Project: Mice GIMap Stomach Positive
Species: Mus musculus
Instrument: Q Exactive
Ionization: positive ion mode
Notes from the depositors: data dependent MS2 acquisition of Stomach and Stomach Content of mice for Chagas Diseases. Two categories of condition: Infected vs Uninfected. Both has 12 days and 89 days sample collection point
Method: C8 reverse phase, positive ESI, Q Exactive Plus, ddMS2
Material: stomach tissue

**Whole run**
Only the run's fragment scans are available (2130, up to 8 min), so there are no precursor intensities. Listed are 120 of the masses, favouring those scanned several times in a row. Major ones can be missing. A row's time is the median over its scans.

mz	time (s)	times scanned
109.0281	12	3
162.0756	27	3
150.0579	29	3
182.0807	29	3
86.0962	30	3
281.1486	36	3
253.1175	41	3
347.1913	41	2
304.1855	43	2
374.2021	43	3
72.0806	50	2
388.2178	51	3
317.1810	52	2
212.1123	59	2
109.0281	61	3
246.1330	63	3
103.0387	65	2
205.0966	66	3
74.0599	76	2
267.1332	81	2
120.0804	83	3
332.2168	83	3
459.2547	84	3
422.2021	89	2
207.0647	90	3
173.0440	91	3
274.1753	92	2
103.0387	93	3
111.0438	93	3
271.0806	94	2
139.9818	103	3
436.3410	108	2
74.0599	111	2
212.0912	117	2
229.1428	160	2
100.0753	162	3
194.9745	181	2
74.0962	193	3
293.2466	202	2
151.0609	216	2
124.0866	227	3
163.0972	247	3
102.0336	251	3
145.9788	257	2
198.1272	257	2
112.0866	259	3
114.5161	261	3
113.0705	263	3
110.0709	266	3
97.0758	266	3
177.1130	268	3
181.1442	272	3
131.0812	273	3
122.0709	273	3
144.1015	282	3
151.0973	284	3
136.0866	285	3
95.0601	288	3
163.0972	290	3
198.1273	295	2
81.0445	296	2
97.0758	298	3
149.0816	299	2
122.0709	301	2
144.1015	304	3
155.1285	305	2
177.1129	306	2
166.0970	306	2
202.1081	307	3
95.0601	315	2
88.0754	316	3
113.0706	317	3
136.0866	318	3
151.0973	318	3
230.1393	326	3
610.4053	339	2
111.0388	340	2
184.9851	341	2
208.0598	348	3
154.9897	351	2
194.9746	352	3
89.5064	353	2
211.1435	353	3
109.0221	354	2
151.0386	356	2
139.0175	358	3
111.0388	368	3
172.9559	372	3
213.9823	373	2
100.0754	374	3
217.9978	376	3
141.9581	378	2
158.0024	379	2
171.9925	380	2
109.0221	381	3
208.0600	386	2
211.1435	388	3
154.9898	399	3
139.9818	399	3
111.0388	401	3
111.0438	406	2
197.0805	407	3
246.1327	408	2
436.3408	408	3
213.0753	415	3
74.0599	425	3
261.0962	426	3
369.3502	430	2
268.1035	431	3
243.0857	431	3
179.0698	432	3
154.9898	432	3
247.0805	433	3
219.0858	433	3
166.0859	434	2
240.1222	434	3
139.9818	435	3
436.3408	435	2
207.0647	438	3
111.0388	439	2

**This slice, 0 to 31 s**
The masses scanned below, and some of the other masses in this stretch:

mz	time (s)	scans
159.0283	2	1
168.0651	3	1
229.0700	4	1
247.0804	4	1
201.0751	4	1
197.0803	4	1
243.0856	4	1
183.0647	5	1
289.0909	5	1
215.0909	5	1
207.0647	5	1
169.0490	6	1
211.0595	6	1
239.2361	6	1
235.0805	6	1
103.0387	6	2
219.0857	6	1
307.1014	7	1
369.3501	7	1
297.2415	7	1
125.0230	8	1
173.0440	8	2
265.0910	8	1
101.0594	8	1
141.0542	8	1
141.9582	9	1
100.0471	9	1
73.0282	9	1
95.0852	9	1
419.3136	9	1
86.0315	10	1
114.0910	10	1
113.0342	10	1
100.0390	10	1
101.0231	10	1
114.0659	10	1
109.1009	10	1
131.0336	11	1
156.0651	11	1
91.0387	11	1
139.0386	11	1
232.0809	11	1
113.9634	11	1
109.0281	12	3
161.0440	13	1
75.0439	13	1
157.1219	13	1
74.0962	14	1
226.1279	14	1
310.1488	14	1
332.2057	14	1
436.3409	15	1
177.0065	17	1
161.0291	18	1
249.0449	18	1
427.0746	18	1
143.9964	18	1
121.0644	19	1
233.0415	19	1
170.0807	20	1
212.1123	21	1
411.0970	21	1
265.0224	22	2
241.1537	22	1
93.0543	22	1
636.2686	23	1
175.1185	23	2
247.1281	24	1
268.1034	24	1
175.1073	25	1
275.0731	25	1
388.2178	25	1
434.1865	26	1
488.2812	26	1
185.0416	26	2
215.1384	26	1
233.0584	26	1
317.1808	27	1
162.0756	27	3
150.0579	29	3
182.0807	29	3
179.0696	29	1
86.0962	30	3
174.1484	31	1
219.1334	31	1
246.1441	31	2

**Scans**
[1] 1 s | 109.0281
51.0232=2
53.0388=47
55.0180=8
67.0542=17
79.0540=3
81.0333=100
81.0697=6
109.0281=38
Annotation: Composition C6H5O2+; not identified further. Confidence 1.00.
Peaks: 109.0281 C6H5O2+ (precursor); 81.0333 C5H5O+ loss of CO; 55.0180 C3H3O+ loss of C3H2O; 53.0388 C4H5+ loss of C2O2

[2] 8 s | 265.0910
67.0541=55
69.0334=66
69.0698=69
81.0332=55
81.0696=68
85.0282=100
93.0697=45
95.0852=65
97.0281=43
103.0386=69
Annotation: Composition C10H17O8+; not identified further. Confidence 0.97.
Peaks: 103.0386 C4H7O3+; 97.0281 C5H5O2+; 95.0852 C7H11+; 93.0697 C7H9+; 85.0282 C4H5O2+; 81.0696 C6H9+; 81.0332 C5H5O+; 69.0698 C5H9+; 69.0334 C4H5O+; 67.0541 C5H7+

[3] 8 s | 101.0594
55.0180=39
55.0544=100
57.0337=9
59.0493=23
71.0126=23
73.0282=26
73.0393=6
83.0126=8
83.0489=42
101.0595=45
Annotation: Likely formula C5H8O2 ([M+H]+, ion C5H9O2+). Confidence 0.94. Class: Lactones.
Candidates for C5H8O2 [M+H]+, with the chance of each: 5-valerolactone, O=C1CCCCO1 (0.47); pent-2-enoic acid, CCC=CC(=O)O (0.09); 4-ethyloxetan-2-one, CCC1CC(=O)O1 (0.05); not listed (0.39)
Peaks: 101.0595 C5H9O2+ (precursor); 83.0489 C5H7O+ loss of H2O; 73.0282 C3H5O2+ loss of C2H4; 71.0126 C3H3O2+ loss of C2H6; 59.0493 C3H7O+ loss of C2H2O; 57.0337 C3H5O+ loss of C2H4O; 55.0544 C4H7+ loss of CH2O2; 55.0180 C3H3O+ loss of C2H6O

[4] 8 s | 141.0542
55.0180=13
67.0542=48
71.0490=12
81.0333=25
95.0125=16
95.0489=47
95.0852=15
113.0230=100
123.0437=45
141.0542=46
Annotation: Composition C7H9O3+; not identified further. Confidence 0.96.
Peaks: 141.0542 C7H9O3+ (precursor); 123.0437 C7H7O2+ loss of H2O; 113.0230 C5H5O3+ loss of C2H4; 95.0489 C6H7O+ loss of CH2O2; 95.0125 C5H3O2+ loss of C2H6O; 81.0333 C5H5O+ loss of C2H4O2; 71.0490 C4H7O+ loss of C3H2O2; 67.0542 C5H7+ loss of C2H2O3; 55.0180 C3H3O+ loss of C4H6O2

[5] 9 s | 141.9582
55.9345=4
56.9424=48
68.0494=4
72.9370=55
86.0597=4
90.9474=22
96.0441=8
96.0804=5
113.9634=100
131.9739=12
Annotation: Likely inorganic or metal-containing ion. Confidence 0.80.

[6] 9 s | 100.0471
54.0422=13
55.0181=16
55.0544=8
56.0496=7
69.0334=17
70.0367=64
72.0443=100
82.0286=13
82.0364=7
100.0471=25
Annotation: Tentative composition C5H7O2+. What was isolated is the M+1 isotope of that ion.

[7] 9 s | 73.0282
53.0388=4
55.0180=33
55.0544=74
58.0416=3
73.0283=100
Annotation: Likely formula C3H4O2 ([M+H]+, ion C3H5O2+).

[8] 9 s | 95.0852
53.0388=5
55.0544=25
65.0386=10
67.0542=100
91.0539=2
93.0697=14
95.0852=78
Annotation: Composition C7H11+; not identified further. Confidence 1.00.
Peaks: 95.0852 C7H11+ (precursor); 67.0542 C5H7+ loss of C2H4; 65.0386 C5H5+ loss of C2H6; 55.0544 C4H7+ loss of C3H4; 53.0388 C4H5+ loss of C3H6

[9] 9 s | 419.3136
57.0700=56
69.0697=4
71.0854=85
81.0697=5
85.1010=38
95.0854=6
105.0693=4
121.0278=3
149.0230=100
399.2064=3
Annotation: Likely formula C26H42O4 ([M+H]+, ion C26H43O4+). Confidence 0.97.
Peaks: 149.0230 C8H5O3+; 95.0854 C7H11+; 85.1010 C6H13+; 81.0697 C6H9+; 71.0854 C5H11+; 57.0700 C4H9+

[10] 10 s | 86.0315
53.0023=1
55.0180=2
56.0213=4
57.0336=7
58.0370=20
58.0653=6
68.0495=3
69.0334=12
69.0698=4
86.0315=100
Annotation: Composition C4H5O2+; not identified further. What was isolated is the M+1 isotope of that ion.

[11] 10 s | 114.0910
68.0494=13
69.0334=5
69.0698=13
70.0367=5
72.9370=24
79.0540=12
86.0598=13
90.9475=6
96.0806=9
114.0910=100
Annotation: Tentatively Caprolactam, OC1=NCCCCC1 (C6H11NO, [M+H]+). Confidence 0.53.
Candidates, with the chance of each: Caprolactam, OC1=NCCCCC1 as [M+H]+ (0.53); Aminocaproic acid, NCCCCCC(=O)O as [M+H-H2O]+ (0.04); not listed (0.43)
Peaks: 114.0910 C6H12NO+ (precursor); 96.0806 C6H10N+ loss of H2O; 86.0598 C4H8NO+ loss of C2H4; 79.0540 C6H7+ loss of H2O + NH3; 69.0698 C5H9+ loss of CH3NO; 69.0334 C4H5O+ loss of C2H7N; 68.0494 C4H6N+ loss of C2H6O

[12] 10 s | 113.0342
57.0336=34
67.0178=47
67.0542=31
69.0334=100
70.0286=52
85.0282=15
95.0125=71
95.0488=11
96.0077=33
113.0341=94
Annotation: Tentatively Uracil, O=c1cc[nH]c(=O)[nH]1 (C4H4N2O2, [M+H]+).

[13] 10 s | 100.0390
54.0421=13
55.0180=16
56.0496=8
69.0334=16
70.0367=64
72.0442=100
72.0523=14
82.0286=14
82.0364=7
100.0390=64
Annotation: Precursor loses H2O to 82.0286, CO to 72.0442, CH3NO to 55.0180. Small ions: 82.0286 C4H4NO+, 72.0442 C3H6NO+, 69.0334 C4H5O+, 56.0496 C3H6N+, 55.0180 C3H3O+. No confident formula. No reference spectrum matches.

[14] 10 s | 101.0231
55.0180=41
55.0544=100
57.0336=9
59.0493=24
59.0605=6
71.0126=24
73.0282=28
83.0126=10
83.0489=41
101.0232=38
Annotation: Composition C4H5O3+; not identified further.

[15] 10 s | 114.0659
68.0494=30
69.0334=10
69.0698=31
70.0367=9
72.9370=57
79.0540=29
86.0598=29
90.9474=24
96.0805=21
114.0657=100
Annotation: Tentative composition C4H8N3O+.

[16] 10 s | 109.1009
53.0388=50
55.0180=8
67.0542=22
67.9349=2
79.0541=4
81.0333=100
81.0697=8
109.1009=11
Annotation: Composition C8H13+; not identified further.

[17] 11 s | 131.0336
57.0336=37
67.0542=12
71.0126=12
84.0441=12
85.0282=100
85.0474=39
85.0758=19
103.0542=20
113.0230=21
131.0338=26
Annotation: Likely formula C5H6O4 ([M+H]+, ion C5H7O4+). Confidence 0.90.
Candidates for C5H6O4 [M+H]+, with the chance of each: Acetylpyruvic acid, CC(=O)CC(=O)C(=O)O (0.10); O=C1CCC(C(=O)O)O1 (0.04); not listed (0.86)
Peaks: 131.0338 C5H7O4+ (precursor); 113.0230 C5H5O3+ loss of H2O; 85.0282 C4H5O2+ loss of CH2O2; 71.0126 C3H3O2+ loss of C2H4O2; 57.0336 C3H5O+ loss of C2H2O3

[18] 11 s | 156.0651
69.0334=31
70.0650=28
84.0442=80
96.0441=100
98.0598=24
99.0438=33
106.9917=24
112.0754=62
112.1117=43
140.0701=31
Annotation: Tentatively allomethadione, C=CCN1C(=O)OC(C)C1=O (C7H9NO3, [M+H]+). Confidence 0.69.
Candidates for C7H9NO3 [M+H]+, with the chance of each: allomethadione, C=CCN1C(=O)OC(C)C1=O (0.69); not listed (0.31)
Peaks: 112.0754 C6H10NO+ loss of CO2; 99.0438 C5H7O2+ loss of C2H3NO; 98.0598 C5H8NO+ loss of C2H2O2; 96.0441 C5H6NO+ loss of C2H4O2; 84.0442 C4H6NO+ loss of C3H4O2; 70.0650 C4H8N+ loss of C3H2O3; 69.0334 C4H5O+ loss of C3H5NO2

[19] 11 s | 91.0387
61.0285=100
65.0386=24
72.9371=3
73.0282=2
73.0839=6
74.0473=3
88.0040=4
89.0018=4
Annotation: Likely formula C3H6O3 ([M+H]+, ion C3H7O3+). Confidence 1.00.
Candidates for C3H6O3 [M+H]+, with the chance of each: 3-hydroxypropionic acid, O=C(O)CCO (0.16); Dihydroxyacetone, O=C(CO)CO (0.04); not listed (0.80)
Peaks: 61.0285 C2H5O2+ loss of CH2O

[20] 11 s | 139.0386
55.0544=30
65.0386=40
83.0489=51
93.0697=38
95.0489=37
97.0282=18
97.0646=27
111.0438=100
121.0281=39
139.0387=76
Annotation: Composition C7H7O3+; not identified further. Confidence 1.00.
Peaks: 139.0387 C7H7O3+ (precursor); 121.0281 C7H5O2+ loss of H2O; 111.0438 C6H7O2+ loss of CO; 97.0282 C5H5O2+ loss of C2H2O; 95.0489 C6H7O+ loss of CO2; 83.0489 C5H7O+ loss of C2O2; 65.0386 C5H5+ loss of C2H2O3; 55.0544 C4H7+ loss of C3O3

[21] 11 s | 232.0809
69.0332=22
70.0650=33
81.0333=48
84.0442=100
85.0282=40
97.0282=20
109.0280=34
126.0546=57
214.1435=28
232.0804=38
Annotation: Composition C9H14NO6+; not identified further. Confidence 1.00.
Candidates for C9H15NO7 [M+H-H2O]+, with the chance of each: CC(=O)N(C=O)C1C(O)OC(CO)C(O)C1O (0.08); CC(=O)NC1C(C(=O)O)OC(CO)C(O)C1O (0.03); not listed (0.89)
Peaks: 232.0804 C9H14NO6+ (precursor); 126.0546 C6H8NO2+; 109.0280 C6H5O2+; 97.0282 C5H5O2+; 85.0282 C4H5O2+; 84.0442 C4H6NO+; 81.0333 C5H5O+; 70.0650 C4H8N+; 69.0332 C4H5O+

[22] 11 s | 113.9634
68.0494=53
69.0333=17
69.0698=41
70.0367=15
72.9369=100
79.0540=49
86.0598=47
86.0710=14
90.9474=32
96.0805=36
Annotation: Reads as iron adduct ion (FeC2H4NO+). Confidence 0.97.

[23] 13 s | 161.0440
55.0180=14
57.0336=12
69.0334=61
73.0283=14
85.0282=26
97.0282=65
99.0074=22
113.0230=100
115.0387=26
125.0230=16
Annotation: Composition C6H9O5+; not identified further. Confidence 1.00.
Candidates, with the chance of each: Glucono-1,5-lactone, O=C1OC(CO)C(O)C(O)C1O as [M+H-H2O]+ (0.23); ribo-Hexos-3-ulose, O=CC(O)C(=O)C(O)C(O)CO as [M+H-H2O]+ (0.11); 3-dehydrolevoglucosan, O=C1C(O)C2COC(O2)C1O as [M+H]+ (0.09); Gluconic acid, O=C(O)C(O)C(O)C(O)C(O)CO as [M+H-2H2O]+ (0.05); not listed (0.52)
Peaks: 125.0230 C6H5O3+ loss of 2 H2O; 115.0387 C5H7O3+ loss of CH2O2; 113.0230 C5H5O3+ loss of CH4O2; 99.0074 C4H3O3+ loss of C2H6O2; 97.0282 C5H5O2+ loss of CH2O2 + H2O; 85.0282 C4H5O2+ loss of C2H4O3; 73.0283 C3H5O2+ loss of C3H4O3; 69.0334 C4H5O+ loss of C2H4O4; 57.0336 C3H5O+; 55.0180 C3H3O+

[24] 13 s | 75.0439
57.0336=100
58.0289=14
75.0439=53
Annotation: Likely formula C3H6O2 ([M+H]+, ion C3H7O2+). Confidence 0.98.
Candidates, with the chance of each: propionate, CCC(=O)O as [M+H]+ (0.21); Reuterin, O=CCCO as [M+H]+ (0.13); Hydroxyacetone, CC(=O)CO as [M+H]+ (0.11); Glycerol, OCC(O)CO as [M+H-H2O]+ (0.05); not listed (0.50)
Peaks: 75.0439 C3H7O2+ (precursor); 57.0336 C3H5O+ loss of H2O

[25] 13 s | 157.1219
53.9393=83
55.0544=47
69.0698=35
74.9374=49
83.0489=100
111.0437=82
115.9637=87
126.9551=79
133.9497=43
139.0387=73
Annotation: Small ions: 83.0489 C5H7O+, 69.0698 C5H9+, 55.0544 C4H7+. No confident formula. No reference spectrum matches.

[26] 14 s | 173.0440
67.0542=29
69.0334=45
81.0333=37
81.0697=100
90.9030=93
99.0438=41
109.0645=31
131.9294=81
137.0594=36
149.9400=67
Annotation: Composition C7H9O5+; not identified further. A better scan would help confirm this. Confidence 0.92.
Peaks: 99.0438 C5H7O2+ loss of C2H2O3; 81.0333 C5H5O+ loss of C2H4O4; 69.0334 C4H5O+; 67.0542 C5H7+

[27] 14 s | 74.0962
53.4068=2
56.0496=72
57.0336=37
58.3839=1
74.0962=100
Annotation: Composition C4H12N+; not identified further.

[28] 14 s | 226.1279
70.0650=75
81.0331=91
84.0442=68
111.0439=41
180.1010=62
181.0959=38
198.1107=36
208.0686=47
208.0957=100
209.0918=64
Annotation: Small ions: 70.0650 C4H8N+. Possible markers: 70.0650 (proline immonium). No confident formula. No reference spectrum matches.

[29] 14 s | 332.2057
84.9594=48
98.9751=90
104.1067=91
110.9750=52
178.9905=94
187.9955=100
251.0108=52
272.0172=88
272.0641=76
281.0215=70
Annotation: Reads as calcium adduct ion (CaC11H33N4O3Na+). Confidence 0.53.

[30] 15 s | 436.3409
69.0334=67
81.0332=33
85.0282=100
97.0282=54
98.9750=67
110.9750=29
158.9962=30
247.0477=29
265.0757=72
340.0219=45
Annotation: Small ions: 97.0282 C5H5O2+, 85.0282 C4H5O2+, 81.0332 C5H5O+, 69.0334 C4H5O+. No confident formula. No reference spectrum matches.

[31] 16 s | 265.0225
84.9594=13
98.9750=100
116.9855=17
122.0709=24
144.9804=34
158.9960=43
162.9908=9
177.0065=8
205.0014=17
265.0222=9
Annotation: Reads as calcium adduct ion (CaC7H13O8+). A better scan would help confirm this. Confidence 0.90.

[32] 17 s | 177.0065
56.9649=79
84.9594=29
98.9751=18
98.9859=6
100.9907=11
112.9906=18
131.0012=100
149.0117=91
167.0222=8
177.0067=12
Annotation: Likely metal adduct ion. Confidence 0.73.

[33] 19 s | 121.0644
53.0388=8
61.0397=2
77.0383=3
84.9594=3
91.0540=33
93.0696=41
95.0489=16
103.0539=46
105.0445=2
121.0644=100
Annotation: Composition C8H9O+; not identified further. Confidence 1.00.
Peaks: 121.0644 C8H9O+ (precursor); 103.0539 C8H7+ loss of H2O; 95.0489 C6H7O+ loss of C2H2; 93.0696 C7H9+ loss of CO; 91.0540 C7H7+ loss of CH2O; 77.0383 C6H5+ loss of C2H4O; 53.0388 C4H5+ loss of C4H4O

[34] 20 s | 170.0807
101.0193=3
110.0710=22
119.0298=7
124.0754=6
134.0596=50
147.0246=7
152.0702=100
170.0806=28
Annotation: Likely formula C8H11NO3 ([M+H]+, ion C8H12NO3+). Confidence 0.76.
Candidates for C8H11NO3 [M+H]+, with the chance of each: pyridoxine, Cc1ncc(CO)c(CO)c1O (0.18); 1-pyridin-3-ylpropane-1,2,3-triol, OCC(O)C(O)c1cccnc1 (0.04); not listed (0.78)
Peaks: 170.0806 C8H12NO3+ (precursor); 152.0702 C8H10NO2+ loss of H2O; 134.0596 C8H8NO+ loss of 2 H2O; 124.0754 C7H10NO+ loss of CH2O2

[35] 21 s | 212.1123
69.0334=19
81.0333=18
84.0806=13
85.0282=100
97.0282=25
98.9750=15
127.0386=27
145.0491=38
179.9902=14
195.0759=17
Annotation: Likely Methyl beta-galactoside, COC1OC(CO)C(O)C(O)C1O or a close isomer (C7H14O6, [M+NH4]+). Confidence 0.79. Class: Organooxygen compounds.
Peaks: 145.0491 C6H9O4+; 127.0386 C6H7O3+; 97.0282 C5H5O2+; 85.0282 C4H5O2+; 81.0333 C5H5O+; 69.0334 C4H5O+

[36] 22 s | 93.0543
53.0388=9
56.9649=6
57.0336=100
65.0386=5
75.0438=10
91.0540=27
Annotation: Likely formula C3H8O3 ([M+H]+, ion C3H9O3+). Confidence 1.00. Class: Organooxygen compounds.
Candidates for C3H8O3 [M+H]+, with the chance of each: Glycerol, OCC(O)CO (0.62); not listed (0.38)
Peaks: 75.0438 C3H7O2+ loss of H2O; 57.0336 C3H5O+ loss of 2 H2O

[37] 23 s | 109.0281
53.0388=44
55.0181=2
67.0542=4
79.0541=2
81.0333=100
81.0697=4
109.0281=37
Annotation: Composition C6H5O2+; not identified further. Confidence 1.00.
Peaks: 109.0281 C6H5O2+ (precursor); 81.0333 C5H5O+ loss of CO; 53.0388 C4H5+ loss of C2O2

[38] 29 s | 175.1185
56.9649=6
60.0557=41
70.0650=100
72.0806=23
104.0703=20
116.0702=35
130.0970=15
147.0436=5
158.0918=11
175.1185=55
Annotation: C6H14N4O2, [M+H]+: Arginine or an isomer (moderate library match). N=C(N)NCCCC(N)C(=O)O. Compound class: Organic acids and derivatives > Carboxylic acids and derivatives.
Peaks: 175.1185 C6H15N4O2+ (precursor); 158.0918 C6H12N3O2+ loss of NH3; 130.0970 C5H12N3O+ loss of CH3NO; 116.0702 C5H10NO2+ loss of CH5N3; 72.0806 C4H10N+; 70.0650 C4H8N+

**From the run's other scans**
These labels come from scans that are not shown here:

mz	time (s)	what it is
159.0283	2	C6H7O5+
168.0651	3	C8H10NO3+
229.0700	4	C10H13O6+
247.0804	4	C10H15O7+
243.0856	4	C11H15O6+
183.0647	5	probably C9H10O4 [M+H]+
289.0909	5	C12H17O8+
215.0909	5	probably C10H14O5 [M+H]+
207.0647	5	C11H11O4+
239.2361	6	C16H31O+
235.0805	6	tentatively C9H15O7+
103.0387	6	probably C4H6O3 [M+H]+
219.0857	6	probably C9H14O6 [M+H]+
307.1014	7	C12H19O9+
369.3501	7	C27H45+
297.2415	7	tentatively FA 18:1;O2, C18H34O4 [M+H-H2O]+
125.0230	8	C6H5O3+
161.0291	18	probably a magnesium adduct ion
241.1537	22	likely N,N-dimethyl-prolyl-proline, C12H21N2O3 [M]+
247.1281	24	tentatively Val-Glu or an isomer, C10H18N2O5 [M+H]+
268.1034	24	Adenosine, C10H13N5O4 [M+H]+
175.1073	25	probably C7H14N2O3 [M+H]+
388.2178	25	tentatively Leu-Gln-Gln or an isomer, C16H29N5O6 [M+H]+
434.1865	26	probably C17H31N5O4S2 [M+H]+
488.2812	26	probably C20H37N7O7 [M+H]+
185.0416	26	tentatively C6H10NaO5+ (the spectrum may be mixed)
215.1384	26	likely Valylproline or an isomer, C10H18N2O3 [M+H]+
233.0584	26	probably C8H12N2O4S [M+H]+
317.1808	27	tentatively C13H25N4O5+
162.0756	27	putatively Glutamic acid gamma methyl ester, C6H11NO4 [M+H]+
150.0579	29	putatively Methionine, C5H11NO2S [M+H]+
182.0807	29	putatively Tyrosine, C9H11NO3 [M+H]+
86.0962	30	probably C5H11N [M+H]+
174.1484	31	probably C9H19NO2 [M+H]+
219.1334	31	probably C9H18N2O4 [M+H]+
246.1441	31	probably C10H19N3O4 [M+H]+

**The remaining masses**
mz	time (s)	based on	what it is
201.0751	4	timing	probably [M+H-H2O]+ of the molecule that gives 219.0857 (C9H14O6)
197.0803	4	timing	probably [M+H-H2O]+ of the molecule that gives 215.0909 (C10H14O5)
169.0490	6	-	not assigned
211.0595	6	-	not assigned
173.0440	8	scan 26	probably C7H9O5+
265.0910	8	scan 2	C10H17O8+
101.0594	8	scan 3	probably C5H8O2 [M+H]+
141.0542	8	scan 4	C7H9O3+
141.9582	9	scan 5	probably an inorganic or metal-containing ion
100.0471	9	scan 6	perhaps an isotope peak of C5H7O2+
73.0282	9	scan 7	probably C3H4O2 [M+H]+
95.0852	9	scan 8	C7H11+
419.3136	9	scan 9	probably C26H42O4 [M+H]+
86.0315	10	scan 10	perhaps an isotope peak of C4H5O2+
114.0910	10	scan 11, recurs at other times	tentatively Caprolactam, C6H11NO [M+H]+, usually a lab contaminant (perhaps background, or a peak's tail)
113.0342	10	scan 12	tentatively Uracil, C4H4N2O2 [M+H]+
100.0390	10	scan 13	not assigned
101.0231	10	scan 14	probably C4H5O3+
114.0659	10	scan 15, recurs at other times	tentatively C4H8N3O+ (perhaps background, or a peak's tail)
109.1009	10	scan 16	probably C8H13+
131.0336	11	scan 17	probably C5H6O4 [M+H]+
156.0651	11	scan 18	tentatively allomethadione, C7H9NO3 [M+H]+
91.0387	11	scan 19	probably C3H6O3 [M+H]+
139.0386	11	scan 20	C7H7O3+
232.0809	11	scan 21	C9H14NO6+
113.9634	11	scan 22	probably an iron adduct ion
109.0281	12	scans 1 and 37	C6H5O2+
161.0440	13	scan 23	C6H9O5+
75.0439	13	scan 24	probably C3H6O2 [M+H]+
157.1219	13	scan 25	not assigned
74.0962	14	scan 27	probably C4H12N+
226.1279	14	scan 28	not assigned
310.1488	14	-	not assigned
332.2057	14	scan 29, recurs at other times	probably a calcium adduct ion (perhaps background, or a peak's tail)
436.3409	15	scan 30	not assigned
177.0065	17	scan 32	probably a metal adduct ion
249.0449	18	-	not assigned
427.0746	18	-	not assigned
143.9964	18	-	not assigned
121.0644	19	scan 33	C8H9O+
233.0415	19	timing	probably [M+K]+ of the molecule that gives 212.1123 (likely Methyl beta-galactoside or an isomer)
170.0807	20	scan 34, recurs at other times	probably C8H11NO3 [M+H]+ (perhaps background, or a peak's tail)
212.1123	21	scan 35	likely Methyl beta-galactoside or an isomer, C7H14O6 [M+NH4]+
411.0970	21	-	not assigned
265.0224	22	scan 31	probably a calcium adduct ion
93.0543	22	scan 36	probably C3H8O3 [M+H]+
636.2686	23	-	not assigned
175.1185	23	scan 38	tentatively Arginine or an isomer, C6H14N4O2 [M+H]+
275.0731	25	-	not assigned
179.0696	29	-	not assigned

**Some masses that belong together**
- At 5 s, 2 masses probably come from one molecule, C10H14O5: 215.0909 [M+H]+ and 197.0803 [M+H-H2O]+.
- At 6 s, 2 masses probably come from one molecule, C9H14O6: 219.0857 [M+H]+ and 201.0751 [M+H-H2O]+.
- At 21 s, 2 masses probably come from one molecule, likely Methyl beta-galactoside or an isomer (C7H14O6): 212.1123 [M+NH4]+ and 233.0415 [M+K]+.